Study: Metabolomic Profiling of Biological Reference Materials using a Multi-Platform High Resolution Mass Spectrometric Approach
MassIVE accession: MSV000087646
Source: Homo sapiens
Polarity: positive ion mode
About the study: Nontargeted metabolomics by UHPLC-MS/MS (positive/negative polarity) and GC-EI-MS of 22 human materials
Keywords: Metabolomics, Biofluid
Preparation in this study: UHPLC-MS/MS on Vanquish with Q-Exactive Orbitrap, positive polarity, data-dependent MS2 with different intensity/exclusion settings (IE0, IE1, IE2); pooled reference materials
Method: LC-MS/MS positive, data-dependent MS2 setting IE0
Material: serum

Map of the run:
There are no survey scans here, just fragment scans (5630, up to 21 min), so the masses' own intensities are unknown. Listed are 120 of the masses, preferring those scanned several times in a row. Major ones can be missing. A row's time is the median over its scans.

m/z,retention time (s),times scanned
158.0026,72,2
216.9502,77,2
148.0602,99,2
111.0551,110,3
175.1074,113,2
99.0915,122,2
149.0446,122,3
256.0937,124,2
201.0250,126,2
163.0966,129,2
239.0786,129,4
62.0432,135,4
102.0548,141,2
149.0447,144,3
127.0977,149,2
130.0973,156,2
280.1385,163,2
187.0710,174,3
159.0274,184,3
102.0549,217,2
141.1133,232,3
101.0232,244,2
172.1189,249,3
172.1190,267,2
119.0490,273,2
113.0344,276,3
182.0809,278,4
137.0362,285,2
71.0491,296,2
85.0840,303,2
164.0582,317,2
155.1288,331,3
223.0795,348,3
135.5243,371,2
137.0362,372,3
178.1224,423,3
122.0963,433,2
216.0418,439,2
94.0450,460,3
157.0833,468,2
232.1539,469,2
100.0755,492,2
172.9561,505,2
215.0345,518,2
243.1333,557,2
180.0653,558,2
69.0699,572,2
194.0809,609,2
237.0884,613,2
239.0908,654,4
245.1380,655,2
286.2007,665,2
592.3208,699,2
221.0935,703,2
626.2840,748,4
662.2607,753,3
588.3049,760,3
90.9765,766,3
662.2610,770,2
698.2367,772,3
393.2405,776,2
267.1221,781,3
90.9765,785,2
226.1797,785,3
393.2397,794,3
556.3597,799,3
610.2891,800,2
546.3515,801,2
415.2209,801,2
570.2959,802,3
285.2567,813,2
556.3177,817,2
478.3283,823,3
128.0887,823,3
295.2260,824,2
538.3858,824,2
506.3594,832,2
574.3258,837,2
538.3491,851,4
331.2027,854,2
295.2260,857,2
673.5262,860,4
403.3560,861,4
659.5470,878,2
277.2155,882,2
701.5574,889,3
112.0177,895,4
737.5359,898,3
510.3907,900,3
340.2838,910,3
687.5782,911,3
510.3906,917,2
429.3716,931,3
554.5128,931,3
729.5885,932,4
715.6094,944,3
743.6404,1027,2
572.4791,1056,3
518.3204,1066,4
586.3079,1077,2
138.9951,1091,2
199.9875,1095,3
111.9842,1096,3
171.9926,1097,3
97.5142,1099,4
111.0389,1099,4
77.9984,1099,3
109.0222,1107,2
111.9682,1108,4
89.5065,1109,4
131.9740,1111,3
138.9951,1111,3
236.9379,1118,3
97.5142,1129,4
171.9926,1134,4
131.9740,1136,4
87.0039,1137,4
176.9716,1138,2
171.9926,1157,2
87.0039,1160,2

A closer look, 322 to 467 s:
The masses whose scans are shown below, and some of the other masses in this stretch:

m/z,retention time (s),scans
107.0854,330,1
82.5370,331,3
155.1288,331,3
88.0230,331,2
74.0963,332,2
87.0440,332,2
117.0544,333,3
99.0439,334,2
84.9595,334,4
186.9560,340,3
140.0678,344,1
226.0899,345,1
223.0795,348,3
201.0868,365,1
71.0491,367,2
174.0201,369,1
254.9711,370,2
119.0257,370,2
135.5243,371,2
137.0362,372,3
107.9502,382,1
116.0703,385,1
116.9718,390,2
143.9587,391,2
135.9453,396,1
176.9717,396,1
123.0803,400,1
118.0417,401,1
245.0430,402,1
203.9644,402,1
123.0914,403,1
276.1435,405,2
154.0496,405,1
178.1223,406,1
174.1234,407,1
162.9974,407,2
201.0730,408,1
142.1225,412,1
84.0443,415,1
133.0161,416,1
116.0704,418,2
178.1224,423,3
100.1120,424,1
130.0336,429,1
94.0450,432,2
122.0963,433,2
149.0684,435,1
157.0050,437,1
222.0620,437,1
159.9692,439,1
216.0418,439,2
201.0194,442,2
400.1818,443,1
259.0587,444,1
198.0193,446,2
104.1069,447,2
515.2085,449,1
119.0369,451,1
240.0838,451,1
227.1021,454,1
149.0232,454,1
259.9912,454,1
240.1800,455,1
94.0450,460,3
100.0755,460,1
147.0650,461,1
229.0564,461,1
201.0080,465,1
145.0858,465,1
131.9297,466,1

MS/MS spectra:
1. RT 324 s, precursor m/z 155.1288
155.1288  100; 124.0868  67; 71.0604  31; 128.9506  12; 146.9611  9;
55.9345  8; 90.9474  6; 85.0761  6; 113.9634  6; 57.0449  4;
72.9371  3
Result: Ion C7H15N4+, likely [M+H]+ of C7H14N4; structure open.
Structure candidates for C7H14N4 [M+H]+, most likely first: 1-(3-cyanopropyl)-2,3-dimethylguanidine, CN=C(NC)NCCCC#N, p=18%; something else, p=82%
Fragment ions: 155.1288 C7H15N4+ precursor; 124.0868 C6H10N3+ (CH5N lost); 85.0761 C4H9N2+ (C3H6N2 lost); 71.0604 C3H7N2+ (C4H8N2 lost); 57.0449 C2H5N2+ (C5H10N2 lost)

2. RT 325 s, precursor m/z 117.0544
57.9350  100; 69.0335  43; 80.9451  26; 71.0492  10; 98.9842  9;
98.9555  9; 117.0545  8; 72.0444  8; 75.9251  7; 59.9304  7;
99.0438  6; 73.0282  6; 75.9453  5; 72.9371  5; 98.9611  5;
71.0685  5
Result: Ion C5H9O3+, likely [M+H]+ of C5H8O3; structure open.

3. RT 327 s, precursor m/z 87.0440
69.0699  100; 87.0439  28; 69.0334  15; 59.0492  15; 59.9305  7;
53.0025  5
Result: Ion formula C4H7O2+; adduct and structure open. This scan alone may not settle the call.

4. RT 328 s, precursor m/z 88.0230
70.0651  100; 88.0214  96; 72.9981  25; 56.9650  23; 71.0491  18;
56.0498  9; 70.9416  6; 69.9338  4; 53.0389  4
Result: By mass alone: 56.0498 C3H6N+. No confident formula. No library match.

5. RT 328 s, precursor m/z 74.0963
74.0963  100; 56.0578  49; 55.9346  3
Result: Ion formula C4H12N+; adduct and structure open.

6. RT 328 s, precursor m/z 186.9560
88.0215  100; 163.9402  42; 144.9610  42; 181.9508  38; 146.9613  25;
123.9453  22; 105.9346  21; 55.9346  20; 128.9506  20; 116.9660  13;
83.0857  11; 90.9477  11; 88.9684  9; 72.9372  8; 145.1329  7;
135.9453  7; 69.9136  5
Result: Likely inorganic or metal-containing ion.

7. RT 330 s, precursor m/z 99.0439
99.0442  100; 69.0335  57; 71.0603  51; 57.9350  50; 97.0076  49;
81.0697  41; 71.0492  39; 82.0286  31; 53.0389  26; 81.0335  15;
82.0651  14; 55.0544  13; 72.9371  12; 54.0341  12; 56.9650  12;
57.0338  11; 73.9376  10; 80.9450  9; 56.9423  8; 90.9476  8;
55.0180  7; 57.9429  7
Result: Ion formula C5H7O2+; adduct and structure open.

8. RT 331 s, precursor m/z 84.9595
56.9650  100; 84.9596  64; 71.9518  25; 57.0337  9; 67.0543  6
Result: Precursor loses CO to 56.9650. No confident formula. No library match.

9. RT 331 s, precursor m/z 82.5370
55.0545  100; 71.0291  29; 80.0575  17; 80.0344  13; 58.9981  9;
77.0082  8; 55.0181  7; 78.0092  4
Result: No confident formula. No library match.

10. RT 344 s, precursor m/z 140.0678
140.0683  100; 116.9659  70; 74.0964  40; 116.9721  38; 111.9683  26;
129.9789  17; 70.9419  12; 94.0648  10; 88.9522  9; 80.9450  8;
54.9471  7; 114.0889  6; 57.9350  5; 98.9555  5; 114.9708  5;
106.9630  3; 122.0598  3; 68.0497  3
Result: Ion formula C5H11NNaO2+; adduct and structure open. Another ion of the same compound would help confirm this. Much of the strong signal is not assigned to this ion.

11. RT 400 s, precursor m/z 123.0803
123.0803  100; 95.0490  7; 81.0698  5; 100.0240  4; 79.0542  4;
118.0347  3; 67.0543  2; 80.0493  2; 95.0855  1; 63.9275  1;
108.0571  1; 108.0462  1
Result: Ion C8H11O+, likely [M+H]+ of C8H10O; structure open.
Structure candidates for C8H10O [M+H]+, most likely first: 4-Ethylphenol, CCc1ccc(O)cc1, p=32%; 2-Ethylphenol, CCc1ccccc1O, p=5%; 3-Ethylphenol, CCc1cccc(O)c1, p=5%; something else, p=58%
Fragment ions: 123.0803 C8H11O+ precursor; 108.0571 C7H8O+•; 95.0855 C7H11+ (CO lost); 95.0490 C6H7O+ (C2H4 lost); 81.0698 C6H9+ (C2H2O lost); 79.0542 C6H7+ (C2H4O lost); 67.0543 C5H7+ (C3H4O lost)

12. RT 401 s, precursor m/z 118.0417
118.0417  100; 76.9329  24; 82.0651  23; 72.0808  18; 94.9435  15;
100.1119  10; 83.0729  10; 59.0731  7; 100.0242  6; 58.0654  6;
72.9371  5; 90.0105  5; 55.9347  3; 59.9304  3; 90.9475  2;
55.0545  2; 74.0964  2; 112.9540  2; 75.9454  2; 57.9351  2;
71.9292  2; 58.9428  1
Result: Precursor loses C2H4 to 90.0105, HCl to 82.0651. By mass alone: 82.0651 C5H8N+, 58.0654 C3H8N+, 55.0545 C4H7+. No confident formula. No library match.

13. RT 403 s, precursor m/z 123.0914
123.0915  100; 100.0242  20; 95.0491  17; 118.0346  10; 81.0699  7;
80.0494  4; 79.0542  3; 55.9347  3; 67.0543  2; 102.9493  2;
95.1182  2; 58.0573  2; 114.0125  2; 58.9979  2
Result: Tentative composition C7H11N2+. Another ion of the same compound would help confirm this.

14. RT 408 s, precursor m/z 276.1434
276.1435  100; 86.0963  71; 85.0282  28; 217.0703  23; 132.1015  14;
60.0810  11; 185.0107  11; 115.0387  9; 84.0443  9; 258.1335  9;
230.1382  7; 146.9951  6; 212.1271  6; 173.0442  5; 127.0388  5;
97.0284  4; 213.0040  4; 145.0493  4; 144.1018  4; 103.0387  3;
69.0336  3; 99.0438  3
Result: Ion formula C12H22NO6+; adduct and structure open.
Fragment ions: 276.1435 C12H22NO6+ precursor; 258.1335 C12H20NO5+ (H2O lost); 230.1382 C11H20NO4+ (CH2O2 lost); 217.0703 C9H13O6+ (C3H9N lost); 212.1271 C11H18NO3+ (CH2O2 + H2O lost); 173.0442 C7H9O5+; 145.0493 C6H9O4+; 144.1018 C7H14NO2+; 132.1015 C6H14NO2+; 127.0388 C6H7O3+; 115.0387 C5H7O3+; 103.0387 C4H7O3+; 99.0438 C5H7O2+; 97.0284 C5H5O2+; 86.0963 C5H12N+; 85.0282 C4H5O2+; 84.0443 C4H6NO+; 69.0336 C4H5O+; 60.0810 C3H10N+

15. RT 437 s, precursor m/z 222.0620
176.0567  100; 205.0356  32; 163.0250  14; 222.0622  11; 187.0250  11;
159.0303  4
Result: Level 4: C8H7N5O3 | [M+H]+.
Fragment ions: 222.0622 C8H8N5O3+ precursor; 205.0356 C8H5N4O3+ (NH3 lost); 176.0567 C7H6N5O+ (CH2O2 lost)

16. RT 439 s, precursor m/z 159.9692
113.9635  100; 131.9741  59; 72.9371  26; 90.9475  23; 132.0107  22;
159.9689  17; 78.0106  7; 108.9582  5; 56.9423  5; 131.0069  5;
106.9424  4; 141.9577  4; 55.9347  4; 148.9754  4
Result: Likely inorganic or metal-containing ion.

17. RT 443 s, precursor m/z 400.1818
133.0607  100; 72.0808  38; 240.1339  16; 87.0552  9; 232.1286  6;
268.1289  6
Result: Ion C16H26N5O7+, likely [M+H]+ of C16H25N5O7; structure open. Likely class: Polypeptides.
Fragment ions: 268.1289 C12H18N3O4+; 240.1339 C11H18N3O3+; 232.1286 C9H18N3O4+; 133.0607 C4H9N2O3+; 87.0552 C3H7N2O+; 72.0808 C4H10N+

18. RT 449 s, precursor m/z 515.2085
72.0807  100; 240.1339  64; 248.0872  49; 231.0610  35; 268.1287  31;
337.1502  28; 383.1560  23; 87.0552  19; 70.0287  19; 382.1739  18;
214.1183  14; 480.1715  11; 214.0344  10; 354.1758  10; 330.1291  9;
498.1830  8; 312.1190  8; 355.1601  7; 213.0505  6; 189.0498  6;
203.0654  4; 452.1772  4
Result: Ion C20H31N6O10+, likely [M+H]+ of C20H30N6O10; structure open.
Structure candidates for C20H30N6O10 [M+H]+, most likely first: CC(C)C(NC(=O)CNC(=O)C1CCC(=O)N1)C(=O)NC(CC(N)=O)C(=O)NC(CC(=O)O)C(=O)O (in silico), p=17%; something else, p=83%
Fragment ions: 498.1830 C20H28N5O10+ (NH3 lost); 480.1715 C20H26N5O9+ (H2O + NH3 lost); 452.1772 C19H26N5O8+ (CH5NO2 lost); 383.1560 C16H23N4O7+; 337.1502 C15H21N4O5+; 330.1291 C13H20N3O7+; 312.1190 C13H18N3O6+; 268.1287 C12H18N3O4+; 248.0872 C8H14N3O6+; 240.1339 C11H18N3O3+; 231.0610 C8H11N2O6+; 214.1183 C9H16N3O3+; 214.0344 C8H8NO6+; 213.0505 C8H9N2O5+; 203.0654 C7H11N2O5+; 189.0498 C6H9N2O5+; 87.0552 C3H7N2O+; 72.0807 C4H10N+; 70.0287 C3H4NO+

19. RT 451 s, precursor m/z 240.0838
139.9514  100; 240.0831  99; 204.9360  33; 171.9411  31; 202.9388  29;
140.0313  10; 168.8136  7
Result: Tentative composition C9H15NNaO5+. Another ion of the same compound would help confirm this. Much of the strong signal is not assigned to this ion.

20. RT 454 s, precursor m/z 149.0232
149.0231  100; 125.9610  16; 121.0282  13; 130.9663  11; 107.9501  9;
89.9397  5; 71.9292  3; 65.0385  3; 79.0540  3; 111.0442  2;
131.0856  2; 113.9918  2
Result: Likely inorganic or metal-containing ion.

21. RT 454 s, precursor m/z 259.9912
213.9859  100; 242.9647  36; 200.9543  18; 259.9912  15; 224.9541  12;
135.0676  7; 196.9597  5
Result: Likely 3-Bromo-tyrosine, NC(Cc1ccc(O)c(Br)c1)C(=O)O (C9H10BrNO3, [M+H]+).
Structure candidates for C9H10BrNO3 [M+H]+, most likely first: 3-Bromo-tyrosine, NC(Cc1ccc(O)c(Br)c1)C(=O)O, p=75%; something else, p=25%
Fragment ions: 259.9912 C9H11BrNO3+ precursor; 242.9647 C9H8BrO3+ (NH3 lost); 224.9541 C9H6BrO2+ (H2O + NH3 lost); 213.9859 C8H9BrNO+ (CH2O2 lost); 200.9543 C7H6BrO2+ (C2H5NO lost); 196.9597 C8H6BrO+ (CH5NO2 lost)

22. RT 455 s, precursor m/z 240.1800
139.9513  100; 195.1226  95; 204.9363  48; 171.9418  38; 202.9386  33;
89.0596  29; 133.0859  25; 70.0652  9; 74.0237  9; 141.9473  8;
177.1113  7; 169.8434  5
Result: Ion formula C10H26NO5+; adduct and structure open. This scan alone may not settle the call. Much of the strong signal is not assigned to this ion.

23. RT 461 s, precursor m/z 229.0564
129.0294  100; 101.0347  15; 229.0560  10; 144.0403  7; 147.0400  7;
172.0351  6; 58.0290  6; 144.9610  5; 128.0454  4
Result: Ion C7H9N4O5+, likely [M+H]+ of C7H8N4O5; structure open.
Fragment ions: 229.0560 C7H9N4O5+ precursor; 172.0351 C5H6N3O4+ (C2H3NO lost); 147.0400 C4H7N2O4+ (C3H2N2O lost); 144.0403 C4H6N3O3+ (C3H3NO2 lost); 129.0294 C4H5N2O3+; 128.0454 C4H6N3O2+; 101.0347 C3H5N2O2+; 58.0290 C2H4NO+

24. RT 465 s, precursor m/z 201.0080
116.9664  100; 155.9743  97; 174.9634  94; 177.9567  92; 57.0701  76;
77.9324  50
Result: Likely inorganic or metal-containing ion.

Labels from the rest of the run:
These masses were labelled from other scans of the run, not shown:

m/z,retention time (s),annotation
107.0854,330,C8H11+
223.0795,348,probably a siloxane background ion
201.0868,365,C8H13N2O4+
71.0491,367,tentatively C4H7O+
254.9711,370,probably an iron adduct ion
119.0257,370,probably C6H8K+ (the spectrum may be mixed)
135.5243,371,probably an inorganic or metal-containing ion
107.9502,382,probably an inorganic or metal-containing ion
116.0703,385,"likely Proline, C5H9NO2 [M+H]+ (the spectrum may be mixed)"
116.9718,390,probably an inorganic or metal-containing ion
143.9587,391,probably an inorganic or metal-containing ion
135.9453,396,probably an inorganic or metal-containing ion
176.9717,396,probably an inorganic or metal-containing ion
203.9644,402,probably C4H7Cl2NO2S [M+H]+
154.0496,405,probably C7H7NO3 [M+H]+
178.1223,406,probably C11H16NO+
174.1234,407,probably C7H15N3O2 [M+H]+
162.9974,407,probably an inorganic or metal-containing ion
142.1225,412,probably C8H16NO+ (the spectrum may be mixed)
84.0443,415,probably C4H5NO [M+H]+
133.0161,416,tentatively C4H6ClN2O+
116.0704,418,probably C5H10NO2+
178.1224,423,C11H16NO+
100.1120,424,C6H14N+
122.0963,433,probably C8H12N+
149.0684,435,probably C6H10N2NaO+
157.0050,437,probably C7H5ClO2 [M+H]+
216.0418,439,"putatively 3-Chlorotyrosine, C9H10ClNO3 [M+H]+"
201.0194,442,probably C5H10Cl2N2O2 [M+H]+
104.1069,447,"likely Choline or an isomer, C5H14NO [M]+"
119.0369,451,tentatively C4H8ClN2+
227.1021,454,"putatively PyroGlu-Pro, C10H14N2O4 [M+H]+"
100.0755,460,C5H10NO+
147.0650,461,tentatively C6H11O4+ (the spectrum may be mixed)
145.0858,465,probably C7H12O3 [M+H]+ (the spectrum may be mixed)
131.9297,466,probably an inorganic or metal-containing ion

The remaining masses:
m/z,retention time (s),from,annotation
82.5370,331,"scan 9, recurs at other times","unlabelled (perhaps background, or a peak's tail)"
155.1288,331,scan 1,probably C7H14N4 [M+H]+
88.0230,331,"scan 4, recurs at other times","unlabelled (perhaps background, or a peak's tail)"
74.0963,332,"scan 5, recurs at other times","probably C4H12N+ (perhaps background, or a peak's tail)"
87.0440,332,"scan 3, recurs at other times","probably C4H7O2+ (perhaps background, or a peak's tail)"
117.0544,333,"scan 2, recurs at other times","probably C5H8O3 [M+H]+ (perhaps background, or a peak's tail)"
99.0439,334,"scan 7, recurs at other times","probably C5H7O2+ (perhaps background, or a peak's tail)"
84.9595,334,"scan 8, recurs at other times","unlabelled (perhaps background, or a peak's tail)"
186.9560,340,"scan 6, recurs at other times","probably an inorganic or metal-containing ion (perhaps background, or a peak's tail)"
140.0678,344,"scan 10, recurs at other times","probably C5H11NNaO2+ (the spectrum may be mixed) (perhaps background, or a peak's tail)"
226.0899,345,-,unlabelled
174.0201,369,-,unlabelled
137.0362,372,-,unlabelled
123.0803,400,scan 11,probably C8H10O [M+H]+
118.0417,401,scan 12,unlabelled
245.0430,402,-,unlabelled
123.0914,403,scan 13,tentatively C7H11N2+
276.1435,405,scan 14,C12H22NO6+
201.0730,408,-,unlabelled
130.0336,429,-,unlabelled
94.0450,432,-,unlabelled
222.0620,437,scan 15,probably C8H7N5O3 [M+H]+
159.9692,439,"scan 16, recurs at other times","probably an inorganic or metal-containing ion (perhaps background, or a peak's tail)"
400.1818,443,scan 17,probably C16H25N5O7 [M+H]+
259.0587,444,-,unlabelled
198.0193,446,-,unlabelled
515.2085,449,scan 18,probably C20H30N6O10 [M+H]+
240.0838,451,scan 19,tentatively C9H15NNaO5+ (the spectrum may be mixed)
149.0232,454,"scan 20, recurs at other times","probably an inorganic or metal-containing ion (perhaps background, or a peak's tail)"
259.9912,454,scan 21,"likely 3-Bromo-tyrosine, C9H10BrNO3 [M+H]+"
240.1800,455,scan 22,probably C10H26NO5+ (the spectrum may be mixed)
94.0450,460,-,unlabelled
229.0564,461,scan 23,probably C7H8N4O5 [M+H]+
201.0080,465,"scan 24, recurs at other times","probably an inorganic or metal-containing ion (perhaps background, or a peak's tail)"